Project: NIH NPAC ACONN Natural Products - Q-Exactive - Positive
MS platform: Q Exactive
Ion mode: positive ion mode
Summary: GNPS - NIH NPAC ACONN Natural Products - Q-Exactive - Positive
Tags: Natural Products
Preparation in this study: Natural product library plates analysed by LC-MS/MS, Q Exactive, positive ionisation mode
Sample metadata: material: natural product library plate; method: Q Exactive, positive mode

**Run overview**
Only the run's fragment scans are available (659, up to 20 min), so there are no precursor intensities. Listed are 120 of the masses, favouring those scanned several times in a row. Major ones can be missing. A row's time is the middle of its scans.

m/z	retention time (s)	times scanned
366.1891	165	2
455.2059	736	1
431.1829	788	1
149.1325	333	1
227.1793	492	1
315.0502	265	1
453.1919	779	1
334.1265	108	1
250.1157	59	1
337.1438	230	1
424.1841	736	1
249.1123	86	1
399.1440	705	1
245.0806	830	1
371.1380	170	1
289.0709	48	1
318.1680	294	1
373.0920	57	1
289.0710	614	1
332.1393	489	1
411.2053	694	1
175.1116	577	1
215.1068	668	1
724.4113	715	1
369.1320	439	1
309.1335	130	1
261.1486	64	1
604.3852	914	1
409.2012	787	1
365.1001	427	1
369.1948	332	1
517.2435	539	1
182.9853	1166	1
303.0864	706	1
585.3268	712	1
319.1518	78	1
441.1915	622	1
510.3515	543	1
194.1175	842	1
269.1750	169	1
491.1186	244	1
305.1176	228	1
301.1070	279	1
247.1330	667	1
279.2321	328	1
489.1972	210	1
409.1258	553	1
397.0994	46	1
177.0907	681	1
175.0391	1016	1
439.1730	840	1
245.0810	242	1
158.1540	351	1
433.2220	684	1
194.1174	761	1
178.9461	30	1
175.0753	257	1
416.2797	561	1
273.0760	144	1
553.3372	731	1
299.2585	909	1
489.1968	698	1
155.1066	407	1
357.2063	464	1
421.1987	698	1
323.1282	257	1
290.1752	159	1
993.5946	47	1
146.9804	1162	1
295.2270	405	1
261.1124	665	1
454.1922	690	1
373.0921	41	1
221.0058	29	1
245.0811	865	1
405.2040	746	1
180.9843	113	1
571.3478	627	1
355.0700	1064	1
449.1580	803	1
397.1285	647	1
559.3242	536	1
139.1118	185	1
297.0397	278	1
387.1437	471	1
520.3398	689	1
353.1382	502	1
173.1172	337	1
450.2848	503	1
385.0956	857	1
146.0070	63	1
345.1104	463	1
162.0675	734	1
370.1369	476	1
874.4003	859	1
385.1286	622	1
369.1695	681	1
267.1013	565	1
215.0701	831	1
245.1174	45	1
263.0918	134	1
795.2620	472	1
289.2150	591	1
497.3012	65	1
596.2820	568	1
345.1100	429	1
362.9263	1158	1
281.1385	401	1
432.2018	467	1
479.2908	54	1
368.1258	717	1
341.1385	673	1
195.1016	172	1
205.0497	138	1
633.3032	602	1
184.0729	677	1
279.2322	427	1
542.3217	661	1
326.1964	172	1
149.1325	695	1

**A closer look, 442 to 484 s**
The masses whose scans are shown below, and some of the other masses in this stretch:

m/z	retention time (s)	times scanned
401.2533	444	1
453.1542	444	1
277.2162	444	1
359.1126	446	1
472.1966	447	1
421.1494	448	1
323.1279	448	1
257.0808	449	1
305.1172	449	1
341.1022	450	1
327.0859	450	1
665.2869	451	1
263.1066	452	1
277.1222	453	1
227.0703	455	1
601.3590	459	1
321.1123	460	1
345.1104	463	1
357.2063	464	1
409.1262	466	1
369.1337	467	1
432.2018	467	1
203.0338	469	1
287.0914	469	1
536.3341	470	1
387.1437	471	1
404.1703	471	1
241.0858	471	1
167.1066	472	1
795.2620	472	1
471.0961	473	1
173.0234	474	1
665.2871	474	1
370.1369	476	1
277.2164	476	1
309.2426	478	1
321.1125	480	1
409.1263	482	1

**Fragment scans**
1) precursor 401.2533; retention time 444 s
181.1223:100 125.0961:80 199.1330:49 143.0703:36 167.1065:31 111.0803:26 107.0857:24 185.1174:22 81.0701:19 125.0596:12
C21H37O7+; most likely C21H36O7 as [M+H]+. No structure assigned. Confidence 0.99. Likely class: Carboxylic acids and derivatives.
Annotated peaks:
  199.1330 = C11H19O3+
  185.1174 = C10H17O3+
  181.1223 = C11H17O2+
  167.1065 = C10H15O2+
  143.0703 = C7H11O3+
  125.0961 = C8H13O+
  125.0596 = C7H9O2+
  111.0803 = C7H11O+
  107.0857 = C8H11+
  81.0701 = C6H9+
Chance of each structure for C21H36O7 [M+H]+:
  Bonactin, CCC(O)CC1CCC(C(C)C(=O)OC(C)CC2CCC(C(C)C(=O)O)O2)O1: 0.47
  Feigrisolide C, CCC(O)CC1CCC(O)C(C)C(=O)OC(C)CC2CCC(O2)C(C)C(=O)O1: 0.16
  homononactyl nonactate, CCC(CC1CCC(C(C)C(=O)O)O1)OC(=O)C(C)C1CCC(CC(C)O)O1: 0.11
  not listed: 0.26

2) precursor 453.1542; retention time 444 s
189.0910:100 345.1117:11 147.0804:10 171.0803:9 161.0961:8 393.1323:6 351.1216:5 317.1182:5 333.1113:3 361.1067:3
C25H25O8+; most likely C25H24O8 as [M+H]+. No structure assigned. Confidence 0.80. Likely class: Benzopyrans.
Annotated peaks:
  393.1323 = C23H21O6+ (C2H4O2 lost)
  351.1216 = C21H19O5+
  345.1117 = C22H17O4+
  317.1182 = C21H17O3+
  189.0910 = C12H13O2+
  171.0803 = C12H11O+
  161.0961 = C11H13O+
  147.0804 = C10H11O+

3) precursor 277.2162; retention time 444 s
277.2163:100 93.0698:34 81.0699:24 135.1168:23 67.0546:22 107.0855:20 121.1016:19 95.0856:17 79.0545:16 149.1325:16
Ion formula C18H29O2+; adduct and structure open. Confidence 1.00.
Annotated peaks:
  277.2163 = precursor
  149.1325 = C11H17+
  135.1168 = C10H15+
  121.1016 = C9H13+
  107.0855 = C8H11+
  95.0856 = C7H11+
  93.0698 = C7H9+
  81.0699 = C6H9+
  79.0545 = C6H7+
  67.0546 = C5H7+

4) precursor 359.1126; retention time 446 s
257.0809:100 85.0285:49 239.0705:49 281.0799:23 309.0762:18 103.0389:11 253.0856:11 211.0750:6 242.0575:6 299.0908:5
Ion formula C19H19O7+; adduct and structure open. Confidence 0.99.
Annotated peaks:
  309.0762 = C18H13O5+
  299.0908 = C17H15O5+ (C2H4O2 lost)
  281.0799 = C17H13O4+ (C2H6O3 lost)
  257.0809 = C15H13O4+
  253.0856 = C16H13O3+
  239.0705 = C15H11O3+
  211.0750 = C14H11O2+
  103.0389 = C4H7O3+
  85.0285 = C4H5O2+

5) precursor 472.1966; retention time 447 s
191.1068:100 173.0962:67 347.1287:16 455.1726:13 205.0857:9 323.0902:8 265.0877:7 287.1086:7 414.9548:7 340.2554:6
C25H30NO8+; most likely C25H26O8 as [M+NH4]+. No structure assigned. Confidence 0.83.
Annotated peaks:
  347.1287 = C22H19O4+
  323.0902 = C19H15O5+
  205.0857 = C12H13O3+
  191.1068 = C12H15O2+
  173.0962 = C12H13O+
Chance of each structure for C25H26O8 [M+NH4]+:
  Aspernolide K, COC(=O)C1(Cc2ccc3c(c2)CC(O)C(C)(C)O3)OC(=O)C(OC)=C1c1ccc(O)cc1: 0.09
  COC(=O)C1(Cc2ccc(O)c(CC3OC3(C)C)c2)OC(=O)C(OC)=C1c1ccc(O)cc1 (in silico): 0.03
  not listed: 0.88

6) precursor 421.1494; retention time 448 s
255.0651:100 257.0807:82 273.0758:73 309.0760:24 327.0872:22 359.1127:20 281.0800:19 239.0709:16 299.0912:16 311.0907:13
Tentatively Chromomycinone, COC(C(=O)C(O)C(C)O)C1Cc2cc3cc(O)c(C)c(O)c3c(O)c2C(=O)C1O or a related isomer (C21H24O9, [M+H]+). Confidence 0.50.
Annotated peaks:
  359.1127 = C19H19O7+ (C2H6O2 lost)
  327.0872 = C18H15O6+
  311.0907 = C18H15O5+
  309.0760 = C18H13O5+
  299.0912 = C17H15O5+
  273.0758 = C15H13O5+
  257.0807 = C15H13O4+
  255.0651 = C15H11O4+
  239.0709 = C15H11O3+
Chance of each structure for C21H24O9 [M+H]+:
  Chromomycinone, COC(C(=O)C(O)C(C)O)C1Cc2cc3cc(O)c(C)c(O)c3c(O)c2C(=O)C1O: 0.32
  Mensacarcin, COc1cccc2c1C(OC)C13OC1(C2=O)C(O)C(C)C(O)(C(=O)C1OC1C)C3O: 0.03
  not listed: 0.65

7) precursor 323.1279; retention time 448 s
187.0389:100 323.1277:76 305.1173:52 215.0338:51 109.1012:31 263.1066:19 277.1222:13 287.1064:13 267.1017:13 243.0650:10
Ion formula C20H19O4+; adduct and structure open. Confidence 0.99.
Annotated peaks:
  323.1277 = precursor
  305.1173 = C20H17O3+ (H2O lost)
  287.1064 = C20H15O2+ (2 H2O lost)
  277.1222 = C19H17O2+ (CH2O2 lost)
  267.1017 = C17H15O3+ (C3H4O lost)
  263.1066 = C18H15O2+ (C2H4O2 lost)
  243.0650 = C14H11O4+ (C6H8 lost)
  215.0338 = C12H7O4+
  187.0389 = C11H7O3+
  109.1012 = C8H13+

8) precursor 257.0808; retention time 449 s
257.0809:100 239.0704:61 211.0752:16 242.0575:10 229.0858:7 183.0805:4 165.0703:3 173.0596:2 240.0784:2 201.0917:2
Ion formula C15H13O4+; adduct and structure open. May be an in-source fragment. Confidence 1.00.
Annotated peaks:
  257.0809 = precursor
  242.0575 = C14H10O4+•
  239.0704 = C15H11O3+ (H2O lost)
  229.0858 = C14H13O3+ (CO lost)
  211.0752 = C14H11O2+ (CH2O2 lost)
  183.0805 = C13H11O+ (C2H2O3 lost)
  165.0703 = C13H9+ (C2H4O4 lost)

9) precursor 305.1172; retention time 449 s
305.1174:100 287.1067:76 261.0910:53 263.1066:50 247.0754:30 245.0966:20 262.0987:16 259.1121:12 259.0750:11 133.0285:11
Ion formula C20H17O3+; adduct and structure open. Confidence 0.99.
Annotated peaks:
  305.1174 = precursor
  287.1067 = C20H15O2+ (H2O lost)
  263.1066 = C18H15O2+ (C2H2O lost)
  262.0987 = C18H14O2+•
  261.0910 = C18H13O2+ (C2H4O lost)
  259.1121 = C19H15O+ (CH2O2 lost)
  259.0750 = C18H11O2+ (C2H6O lost)
  247.0754 = C17H11O2+ (C3H6O lost)
  245.0966 = C18H13O+ (C2H4O2 lost)
  133.0285 = C8H5O2+

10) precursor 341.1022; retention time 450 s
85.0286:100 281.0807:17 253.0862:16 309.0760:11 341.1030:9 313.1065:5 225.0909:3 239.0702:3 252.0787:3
Best ion formula, uncertain: C19H17O6+. Confidence 0.63.
Annotated peaks:
  341.1030 = precursor
  313.1065 = C18H17O5+ (CO lost)
  309.0760 = C18H13O5+ (CH4O lost)
  281.0807 = C17H13O4+ (C2H4O2 lost)
  253.0862 = C16H13O3+ (C3H4O3 lost)
  85.0286 = C4H5O2+

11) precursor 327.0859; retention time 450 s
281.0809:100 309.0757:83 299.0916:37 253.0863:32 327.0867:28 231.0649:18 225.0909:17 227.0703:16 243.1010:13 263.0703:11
Ion formula C18H15O6+; adduct and structure open. Confidence 1.00.
Annotated peaks:
  327.0867 = precursor
  309.0757 = C18H13O5+ (H2O lost)
  299.0916 = C17H15O5+ (CO lost)
  281.0809 = C17H13O4+ (CH2O2 lost)
  263.0703 = C17H11O3+ (CH2O2 + H2O lost)
  253.0863 = C16H13O3+ (C2H2O3 lost)
  243.1010 = C15H15O3+ (C3O3 lost)
  231.0649 = C13H11O4+ (C5H4O2 lost)
  227.0703 = C14H11O3+
  225.0909 = C15H13O2+

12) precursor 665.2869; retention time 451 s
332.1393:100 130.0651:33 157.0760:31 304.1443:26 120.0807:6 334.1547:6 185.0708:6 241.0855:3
Tentatively Asperflocin, O=C1NC(Cc2ccccc2)C(=O)N2C1CC1(C34CC5C(=O)NC(Cc6ccccc6)C(=O)N5C3Nc3ccccc34)c3ccccc3NC21 or a related isomer (C40H36N6O4, [M+H]+). Confidence 0.58. Likely class: Indoles and derivatives.
Annotated peaks:
  334.1547 = C20H20N3O2+
  332.1393 = C20H18N3O2+
  304.1443 = C19H18N3O+
  185.0708 = C11H9N2O+
  157.0760 = C10H9N2+
  130.0651 = C9H8N+
  120.0807 = C8H10N+

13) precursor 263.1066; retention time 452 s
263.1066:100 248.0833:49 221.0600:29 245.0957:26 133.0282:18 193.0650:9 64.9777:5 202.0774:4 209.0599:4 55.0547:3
Ion formula C18H15O2+; adduct and structure open. Confidence 0.98.
Annotated peaks:
  263.1066 = precursor
  248.0833 = C17H12O2+•
  245.0957 = C18H13O+ (H2O lost)
  221.0600 = C15H9O2+ (C3H6 lost)
  209.0599 = C14H9O2+ (C4H6 lost)
  193.0650 = C14H9O+ (C4H6O lost)
  133.0282 = C8H5O2+
  55.0547 = C4H7+

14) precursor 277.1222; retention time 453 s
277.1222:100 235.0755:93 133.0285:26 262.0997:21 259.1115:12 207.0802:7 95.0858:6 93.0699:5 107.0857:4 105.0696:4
Ion formula C19H17O2+; adduct and structure open. Confidence 0.99.
Annotated peaks:
  277.1222 = precursor
  262.0997 = C18H14O2+•
  259.1115 = C19H15O+ (H2O lost)
  235.0755 = C16H11O2+ (C3H6 lost)
  207.0802 = C15H11O+ (C4H6O lost)
  133.0285 = C8H5O2+
  107.0857 = C8H11+
  105.0696 = C8H9+
  95.0858 = C7H11+
  93.0699 = C7H9+
Chance of each structure for C19H16O2 [M+H]+:
  2-[(4-propan-2-ylphenyl)methylidene]indene-1,3-dione, CC(C)c1ccc(C=C2C(=O)c3ccccc3C2=O)cc1: 0.15
  2-(4-propan-2-ylphenyl)naphthalene-1,4-dione, CC(C)c1ccc(C2=CC(=O)c3ccccc3C2=O)cc1: 0.03
  not listed: 0.82

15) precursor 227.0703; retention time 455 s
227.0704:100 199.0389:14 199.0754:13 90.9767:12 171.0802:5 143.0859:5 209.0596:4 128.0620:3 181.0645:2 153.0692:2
Ion formula C14H11O3+; adduct and structure open. Confidence 0.99.
Annotated peaks:
  227.0704 = precursor
  209.0596 = C14H9O2+ (H2O lost)
  199.0754 = C13H11O2+ (CO lost)
  199.0389 = C12H7O3+ (C2H4 lost)
  181.0645 = C13H9O+ (CH2O2 lost)
  171.0802 = C12H11O+ (C2O2 lost)
  153.0692 = C12H9+ (C2H2O3 lost)
  143.0859 = C11H11+ (C3O3 lost)
  128.0620 = C10H8+•
Chance of each structure:
  8-(2-hydroxypropan-2-yl)furo[2,3-h]chromen-2-one, CC(C)(O)c1cc2c(ccc3ccc(=O)oc32)o1 as [M+H-H2O]+: 0.04
  9-prop-2-enylfuro[3,2-g]chromen-7-one, C=CCc1c2occc2cc2ccc(=O)oc12 as [M+H]+: 0.04
  Oroselone, C=C(C)c1cc2c(ccc3ccc(=O)oc32)o1 as [M+H]+: 0.03
  not listed: 0.89

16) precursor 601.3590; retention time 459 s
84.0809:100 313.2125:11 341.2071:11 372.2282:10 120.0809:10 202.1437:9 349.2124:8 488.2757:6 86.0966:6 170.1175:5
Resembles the [M+H]+ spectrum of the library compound (CCC(C)C1NC(=O)C(Cc2ccccc2)NC(=O)C(CCCCCC(=O)C(O)CO)NC(=O)C2CCCCN2C1=O, m/z 587.3439); the precursor differs by +CH2. That gives C32H48N4O7 ([M+H]+). Likely change: one more CH2 (methylated form or homolog).
Annotated peaks:
  488.2757 = C26H38N3O6+
  372.2282 = C21H30N3O3+
  349.2124 = C19H29N2O4+
  341.2071 = C17H29N2O5+
  313.2125 = C16H29N2O4+
  202.1437 = C10H20NO3+
  170.1175 = C9H16NO2+
  120.0809 = C8H10N+
  86.0966 = C5H12N+
  84.0809 = C5H10N+

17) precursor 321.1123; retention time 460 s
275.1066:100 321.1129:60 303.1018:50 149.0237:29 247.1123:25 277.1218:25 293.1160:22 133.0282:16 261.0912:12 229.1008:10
Ion formula C20H17O4+; adduct and structure open. Confidence 1.00.
Annotated peaks:
  321.1129 = precursor
  303.1018 = C20H15O3+ (H2O lost)
  277.1218 = C19H17O2+ (CO2 lost)
  275.1066 = C19H15O2+ (CH2O2 lost)
  261.0912 = C18H13O2+ (C2H4O2 lost)
  247.1123 = C18H15O+ (C2H2O3 lost)
  229.1008 = C18H13+ (C2H4O4 lost)
  149.0237 = C8H5O3+
  133.0282 = C8H5O2+

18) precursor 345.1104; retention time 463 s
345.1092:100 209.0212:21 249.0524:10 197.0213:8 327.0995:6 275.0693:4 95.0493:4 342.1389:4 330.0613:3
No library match. Tentative formulas, best first: C20H18NaO4+ 0.12. Precursor loses H2O to 327.0995. By mass alone: 95.0493 C6H7O+.

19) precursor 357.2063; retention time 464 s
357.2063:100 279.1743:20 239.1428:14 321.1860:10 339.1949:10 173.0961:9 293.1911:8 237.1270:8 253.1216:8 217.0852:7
Ion formula C22H29O4+; adduct and structure open. Confidence 1.00. Likely class: Steroids and steroid derivatives.
Annotated peaks:
  357.2063 = precursor
  339.1949 = C22H27O3+ (H2O lost)
  321.1860 = C22H25O2+ (2 H2O lost)
  293.1911 = C21H25O+ (CH2O2 + H2O lost)
  279.1743 = C20H23O+ (C2H6O3 lost)
  253.1216 = C17H17O2+
  239.1428 = C17H19O+
  237.1270 = C17H17O+
  217.0852 = C13H13O3+
  173.0961 = C12H13O+

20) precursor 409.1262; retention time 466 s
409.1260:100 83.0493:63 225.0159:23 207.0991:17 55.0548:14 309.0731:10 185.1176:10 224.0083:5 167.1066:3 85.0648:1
Neutral formula C21H22O7 ([M+Na]+); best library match [3-hydroxy-3-methyl-1-(7-oxofuro[3,2-g]chromen-9-yl)oxybutan-2-yl] (Z)-2-methylbut-2-enoate, SMILES c1(OCC(OC(=O)C(C)=CC)C(C)(C)O)c2occc2cc2ccc(=O)oc12. Could also be [3-hydroxy-2-methyl-4-(7-oxofuro[3,2-g]chromen-9-yl)oxybutan-2-yl] (Z)-2-methylbut-2-enoate (CC=C(C)C(=O)OC(C)(C)C(O)COc1c2occc2cc2ccc(=O)oc12). Class: Phenylpropanoids and polyketides > Coumarins and derivatives.
Annotated peaks:
  409.1260 = precursor
  309.0731 = C16H14NaO5+
  225.0159 = C11H6NaO4+
  207.0991 = C10H16NaO3+
  185.1176 = C10H17O3+
  167.1066 = C10H15O2+
  83.0493 = C5H7O+
  55.0548 = C4H7+

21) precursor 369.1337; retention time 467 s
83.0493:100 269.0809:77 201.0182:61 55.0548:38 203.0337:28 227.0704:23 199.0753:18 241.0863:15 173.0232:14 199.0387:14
Ion formula C21H21O6+; adduct and structure open. Confidence 1.00. Likely class: Coumarins and derivatives.
Annotated peaks:
  269.0809 = C16H13O4+
  241.0863 = C15H13O3+
  227.0704 = C14H11O3+
  203.0337 = C11H7O4+
  199.0753 = C13H11O2+
  199.0387 = C12H7O3+
  83.0493 = C5H7O+
  55.0548 = C4H7+

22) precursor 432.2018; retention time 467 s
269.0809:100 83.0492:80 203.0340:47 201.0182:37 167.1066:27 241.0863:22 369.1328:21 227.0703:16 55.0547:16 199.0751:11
C23H30NO7+; most likely C23H26O7 as [M+NH4]+. No structure assigned. Confidence 0.99. Likely class: Coumarins and derivatives.
Annotated peaks:
  369.1328 = C21H21O6+
  269.0809 = C16H13O4+
  241.0863 = C15H13O3+
  227.0703 = C14H11O3+
  203.0340 = C11H7O4+
  199.0751 = C13H11O2+
  167.1066 = C10H15O2+
  83.0492 = C5H7O+
  55.0547 = C4H7+
Chance of each structure for C23H26O7 [M+NH4]+:
  CC=C(C)C(=O)OC(COc1c2occc2cc2ccc(=O)oc12)C(C)(C)OCC (in silico): 0.17
  not listed: 0.83

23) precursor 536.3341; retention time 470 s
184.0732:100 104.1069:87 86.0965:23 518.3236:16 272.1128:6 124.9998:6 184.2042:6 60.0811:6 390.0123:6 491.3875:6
Tentatively the lipid LPC 18:2;O (C26H50NO8P, [M+H]+). Confidence 0.94.
Annotated peaks:
  518.3236 = C26H49NO7P+ (H2O lost)
  184.0732 = C5H15NO4P+
  124.9998 = C2H6O4P+
  104.1069 = C5H14NO+
  86.0965 = C5H12N+
  60.0811 = C3H10N+

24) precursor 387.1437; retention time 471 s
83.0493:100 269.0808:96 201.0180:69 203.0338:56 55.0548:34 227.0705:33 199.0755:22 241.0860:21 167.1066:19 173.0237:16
Comes out with scan 20, and the two masses fit one molecule, C21H22O7, as [M+Na]+ there and [M+H]+ here. [M+H]+ of [3-hydroxy-3-methyl-1-(7-oxofuro[3,2-g]chromen-9-yl)oxybutan-2-yl] (Z)-2-methylbut-2-enoate (C21H22O7); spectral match. CC=C(C)C(=O)OC(COc1c2occc2cc2ccc(=O)oc12)C(C)(C)O Could also be [3-hydroxy-2-methyl-4-(7-oxofuro[3,2-g]chromen-9-yl)oxybutan-2-yl] (Z)-2-methylbut-2-enoate (CC=C(C)C(=O)OC(C)(C)C(O)COc1c2occc2cc2ccc(=O)oc12). Belongs to Phenylpropanoids and polyketides / Coumarins and derivatives.
Annotated peaks:
  269.0808 = C16H13O4+
  241.0860 = C15H13O3+
  227.0705 = C14H11O3+
  203.0338 = C11H7O4+
  199.0755 = C13H11O2+
  167.1066 = C10H15O2+
  83.0493 = C5H7O+
  55.0548 = C4H7+

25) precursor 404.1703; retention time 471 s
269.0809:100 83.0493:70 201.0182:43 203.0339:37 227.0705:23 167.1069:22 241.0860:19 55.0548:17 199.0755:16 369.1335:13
Appears at about the same time as scan 20, and the two masses fit one molecule, C21H22O7, as [M+Na]+ there and [M+NH4]+ here. [M+NH4]+ of [3-hydroxy-3-methyl-1-(7-oxofuro[3,2-g]chromen-9-yl)oxybutan-2-yl] (Z)-2-methylbut-2-enoate (C21H22O7); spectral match. CC=C(C)C(=O)OC(COc1c2occc2cc2ccc(=O)oc12)C(C)(C)O Could also be [3-hydroxy-2-methyl-4-(7-oxofuro[3,2-g]chromen-9-yl)oxybutan-2-yl] (Z)-2-methylbut-2-enoate (CC=C(C)C(=O)OC(C)(C)C(O)COc1c2occc2cc2ccc(=O)oc12). (Coumarins and derivatives).
Annotated peaks:
  369.1335 = C21H21O6+ (H2O + NH3 lost)
  269.0809 = C16H13O4+
  241.0860 = C15H13O3+
  227.0705 = C14H11O3+
  203.0339 = C11H7O4+
  199.0755 = C13H11O2+
  167.1069 = C10H15O2+
  83.0493 = C5H7O+
  55.0548 = C4H7+

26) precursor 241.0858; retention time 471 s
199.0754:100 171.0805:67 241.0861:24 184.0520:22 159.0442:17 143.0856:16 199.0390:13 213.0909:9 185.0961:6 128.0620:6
Ion formula C15H13O3+; adduct and structure open. Confidence 0.99.
Annotated peaks:
  241.0861 = precursor
  213.0909 = C14H13O2+ (CO lost)
  199.0754 = C13H11O2+ (C2H2O lost)
  199.0390 = C12H7O3+ (C3H6 lost)
  185.0961 = C13H13O+ (C2O2 lost)
  184.0520 = C12H8O2+•
  171.0805 = C12H11O+ (C3H2O2 lost)
  159.0442 = C10H7O2+ (C5H6O lost)
  143.0856 = C11H11+ (C4H2O3 lost)

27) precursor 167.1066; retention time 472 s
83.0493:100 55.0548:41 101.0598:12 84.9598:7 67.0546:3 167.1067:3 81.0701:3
Ion formula C10H15O2+; adduct and structure open. Confidence 1.00.
Annotated peaks:
  167.1067 = precursor
  101.0598 = C5H9O2+ (C5H6 lost)
  83.0493 = C5H7O+ (C5H8O lost)
  55.0548 = C4H7+

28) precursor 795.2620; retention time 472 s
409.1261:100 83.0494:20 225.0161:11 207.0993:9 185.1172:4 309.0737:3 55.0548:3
Ion formula C42H44NaO14+; adduct and structure open. Confidence 1.00. Likely class: Coumarins and derivatives.
Annotated peaks:
  409.1261 = C21H22NaO7+
  225.0161 = C11H6NaO4+
  207.0993 = C10H16NaO3+
  185.1172 = C10H17O3+
  83.0494 = C5H7O+

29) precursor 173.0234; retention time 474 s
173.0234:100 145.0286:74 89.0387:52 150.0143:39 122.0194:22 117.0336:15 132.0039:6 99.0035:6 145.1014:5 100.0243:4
Ion formula C10H5O3+; adduct and structure open. Confidence 0.98.
Annotated peaks:
  173.0234 = precursor
  145.0286 = C9H5O2+ (CO lost)
  117.0336 = C8H5O+ (C2O2 lost)
  89.0387 = C7H5+ (C3O3 lost)
Chance of each structure for C10H4O3 [M+H]+:
  O=c1oc(=O)c2c3ccccc3c1=2: 0.08
  naphtho[1,2-b]oxirene-2,3-dione, O=c1c2oc=2c2ccccc2c1=O: 0.07
  not listed: 0.85

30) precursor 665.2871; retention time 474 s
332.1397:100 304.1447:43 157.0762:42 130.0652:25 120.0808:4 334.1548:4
Tentatively Asperflocin, O=C1NC(Cc2ccccc2)C(=O)N2C1CC1(C34CC5C(=O)NC(Cc6ccccc6)C(=O)N5C3Nc3ccccc34)c3ccccc3NC21 or a related isomer (C40H36N6O4, [M+H]+). Confidence 0.58. Likely class: Indoles and derivatives.
Annotated peaks:
  332.1397 = C20H18N3O2+
  304.1447 = C19H18N3O+
  157.0762 = C10H9N2+
  130.0652 = C9H8N+
  120.0808 = C8H10N+

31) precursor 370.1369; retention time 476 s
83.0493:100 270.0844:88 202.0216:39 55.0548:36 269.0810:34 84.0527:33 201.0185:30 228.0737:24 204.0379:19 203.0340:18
Best ion formula, uncertain: C21H21O6+. The selected precursor is its M+1 isotope peak.

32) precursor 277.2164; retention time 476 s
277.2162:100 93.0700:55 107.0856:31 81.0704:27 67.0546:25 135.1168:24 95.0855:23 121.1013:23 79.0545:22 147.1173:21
Ion formula C18H29O2+; adduct and structure open. Confidence 1.00.
Annotated peaks:
  277.2162 = precursor
  147.1173 = C11H15+
  135.1168 = C10H15+
  121.1013 = C9H13+
  107.0856 = C8H11+
  95.0855 = C7H11+
  93.0700 = C7H9+
  81.0704 = C6H9+
  79.0545 = C6H7+
  67.0546 = C5H7+

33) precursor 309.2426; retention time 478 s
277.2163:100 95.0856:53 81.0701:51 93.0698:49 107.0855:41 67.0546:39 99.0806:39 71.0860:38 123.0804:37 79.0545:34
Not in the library, but it fragments like FA 18:3;O offset by +14.0157 = +CH2. Formula C19H32O3, [M+H]+. Probably one more CH2 (methylated form or homolog); the site is not known. The formula is firmer than the structure.
Annotated peaks:
  277.2163 = C18H29O2+ (CH4O lost)
  123.0804 = C8H11O+
  107.0855 = C8H11+
  99.0806 = C6H11O+
  95.0856 = C7H11+
  93.0698 = C7H9+
  81.0701 = C6H9+
  79.0545 = C6H7+
  71.0860 = C5H11+
  67.0546 = C5H7+

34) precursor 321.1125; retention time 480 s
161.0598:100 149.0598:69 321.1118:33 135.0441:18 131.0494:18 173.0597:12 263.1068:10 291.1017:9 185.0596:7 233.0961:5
Ion formula C20H17O4+; adduct and structure open. Confidence 0.99.
Annotated peaks:
  321.1118 = precursor
  291.1017 = C19H15O3+ (CH2O lost)
  263.1068 = C18H15O2+ (C2H2O2 lost)
  233.0961 = C17H13O+ (C3H4O3 lost)
  185.0596 = C12H9O2+
  173.0597 = C11H9O2+
  161.0598 = C10H9O2+
  149.0598 = C9H9O2+
  135.0441 = C8H7O2+
  131.0494 = C9H7O+

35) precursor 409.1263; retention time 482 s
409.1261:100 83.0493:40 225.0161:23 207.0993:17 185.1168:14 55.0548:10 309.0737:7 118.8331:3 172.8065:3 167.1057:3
[3-hydroxy-3-methyl-1-(7-oxofuro[3,2-g]chromen-9-yl)oxybutan-2-yl] (Z)-2-methylbut-2-enoate, C21H22O7, [M+Na]+, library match (level 2). SMILES c1cc(=O)oc2c(OCC(OC(=O)C(C)=CC)C(C)(C)O)c3occc3cc12 The spectrum does not separate it from [3-hydroxy-2-methyl-4-(7-oxofuro[3,2-g]chromen-9-yl)oxybutan-2-yl] (Z)-2-methylbut-2-enoate (CC=C(C)C(=O)OC(C)(C)C(O)COc1c2occc2cc2ccc(=O)oc12). Belongs to Coumarins and derivatives.
Annotated peaks:
  409.1261 = precursor
  309.0737 = C16H14NaO5+
  225.0161 = C11H6NaO4+
  207.0993 = C10H16NaO3+
  185.1168 = C10H17O3+
  167.1057 = C10H15O2+
  83.0493 = C5H7O+
  55.0548 = C4H7+

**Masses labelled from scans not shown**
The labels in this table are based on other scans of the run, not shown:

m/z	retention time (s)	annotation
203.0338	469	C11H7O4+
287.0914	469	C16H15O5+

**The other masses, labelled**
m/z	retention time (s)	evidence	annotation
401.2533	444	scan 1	probably C21H36O7 [M+H]+
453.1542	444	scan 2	probably C25H24O8 [M+H]+
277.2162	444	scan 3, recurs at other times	C18H29O2+ (perhaps background, or a peak's tail)
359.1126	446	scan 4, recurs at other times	C19H19O7+ (perhaps background, or a peak's tail)
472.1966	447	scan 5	probably C25H26O8 [M+NH4]+
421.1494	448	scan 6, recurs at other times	tentatively Chromomycinone or an isomer, C21H24O9 [M+H]+ (perhaps background, or a peak's tail)
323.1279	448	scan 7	C20H19O4+
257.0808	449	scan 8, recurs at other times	C15H13O4+ (perhaps background, or a peak's tail)
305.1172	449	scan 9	C20H17O3+
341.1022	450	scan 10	tentatively C19H17O6+
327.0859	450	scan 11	C18H15O6+
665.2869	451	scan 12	tentatively Asperflocin or an isomer, C40H36N6O4 [M+H]+
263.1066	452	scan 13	C18H15O2+
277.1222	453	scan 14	C19H17O2+
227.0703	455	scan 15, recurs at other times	C14H11O3+ (perhaps background, or a peak's tail)
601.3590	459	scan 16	probably C32H48N4O7 [M+H]+
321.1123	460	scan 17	C20H17O4+
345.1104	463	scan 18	unknown
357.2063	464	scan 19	C22H29O4+
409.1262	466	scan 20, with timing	probably [M+Na]+ of the molecule that gives 387.1437 (C21H22O7)
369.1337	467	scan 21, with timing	probably [M+H-H2O]+ of the molecule that gives 387.1437 (C21H22O7)
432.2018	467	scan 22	probably C23H26O7 [M+NH4]+
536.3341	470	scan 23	tentatively LPC 18:2;O, C26H50NO8P [M+H]+
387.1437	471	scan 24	putatively [3-hydroxy-3-methyl-1-(7-oxofuro[3,2-g]chromen-9-yl)oxybutan-2-yl] (Z)-2-methylbut-2-enoate or an isomer, C21H22O7 [M+H]+
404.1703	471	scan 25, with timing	probably [M+NH4]+ of the molecule that gives 387.1437 (C21H22O7)
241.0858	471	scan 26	C15H13O3+
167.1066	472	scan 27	C10H15O2+
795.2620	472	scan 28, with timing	probably [2M+Na]+ of the molecule that gives 387.1437 (C21H22O7)
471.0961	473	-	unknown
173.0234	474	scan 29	C10H5O3+
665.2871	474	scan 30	tentatively Asperflocin or an isomer, C40H36N6O4 [M+H]+
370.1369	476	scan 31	perhaps an isotope peak of C21H21O6+
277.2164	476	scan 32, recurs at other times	C18H29O2+ (perhaps background, or a peak's tail)
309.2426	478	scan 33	probably C19H32O3 [M+H]+
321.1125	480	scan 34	C20H17O4+
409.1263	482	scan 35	putatively [3-hydroxy-3-methyl-1-(7-oxofuro[3,2-g]chromen-9-yl)oxybutan-2-yl] (Z)-2-methylbut-2-enoate or an isomer, C21H22O7 [M+Na]+

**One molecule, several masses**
- At 471 s, 5 masses probably come from one molecule, putatively [3-hydroxy-3-methyl-1-(7-oxofuro[3,2-g]chromen-9-yl)oxybutan-2-yl] (Z)-2-methylbut-2-enoate or an isomer (C21H22O7): 387.1437 [M+H]+, 409.1262 [M+Na]+, 404.1703 [M+NH4]+, 369.1337 [M+H-H2O]+ and 795.2620 [2M+Na]+.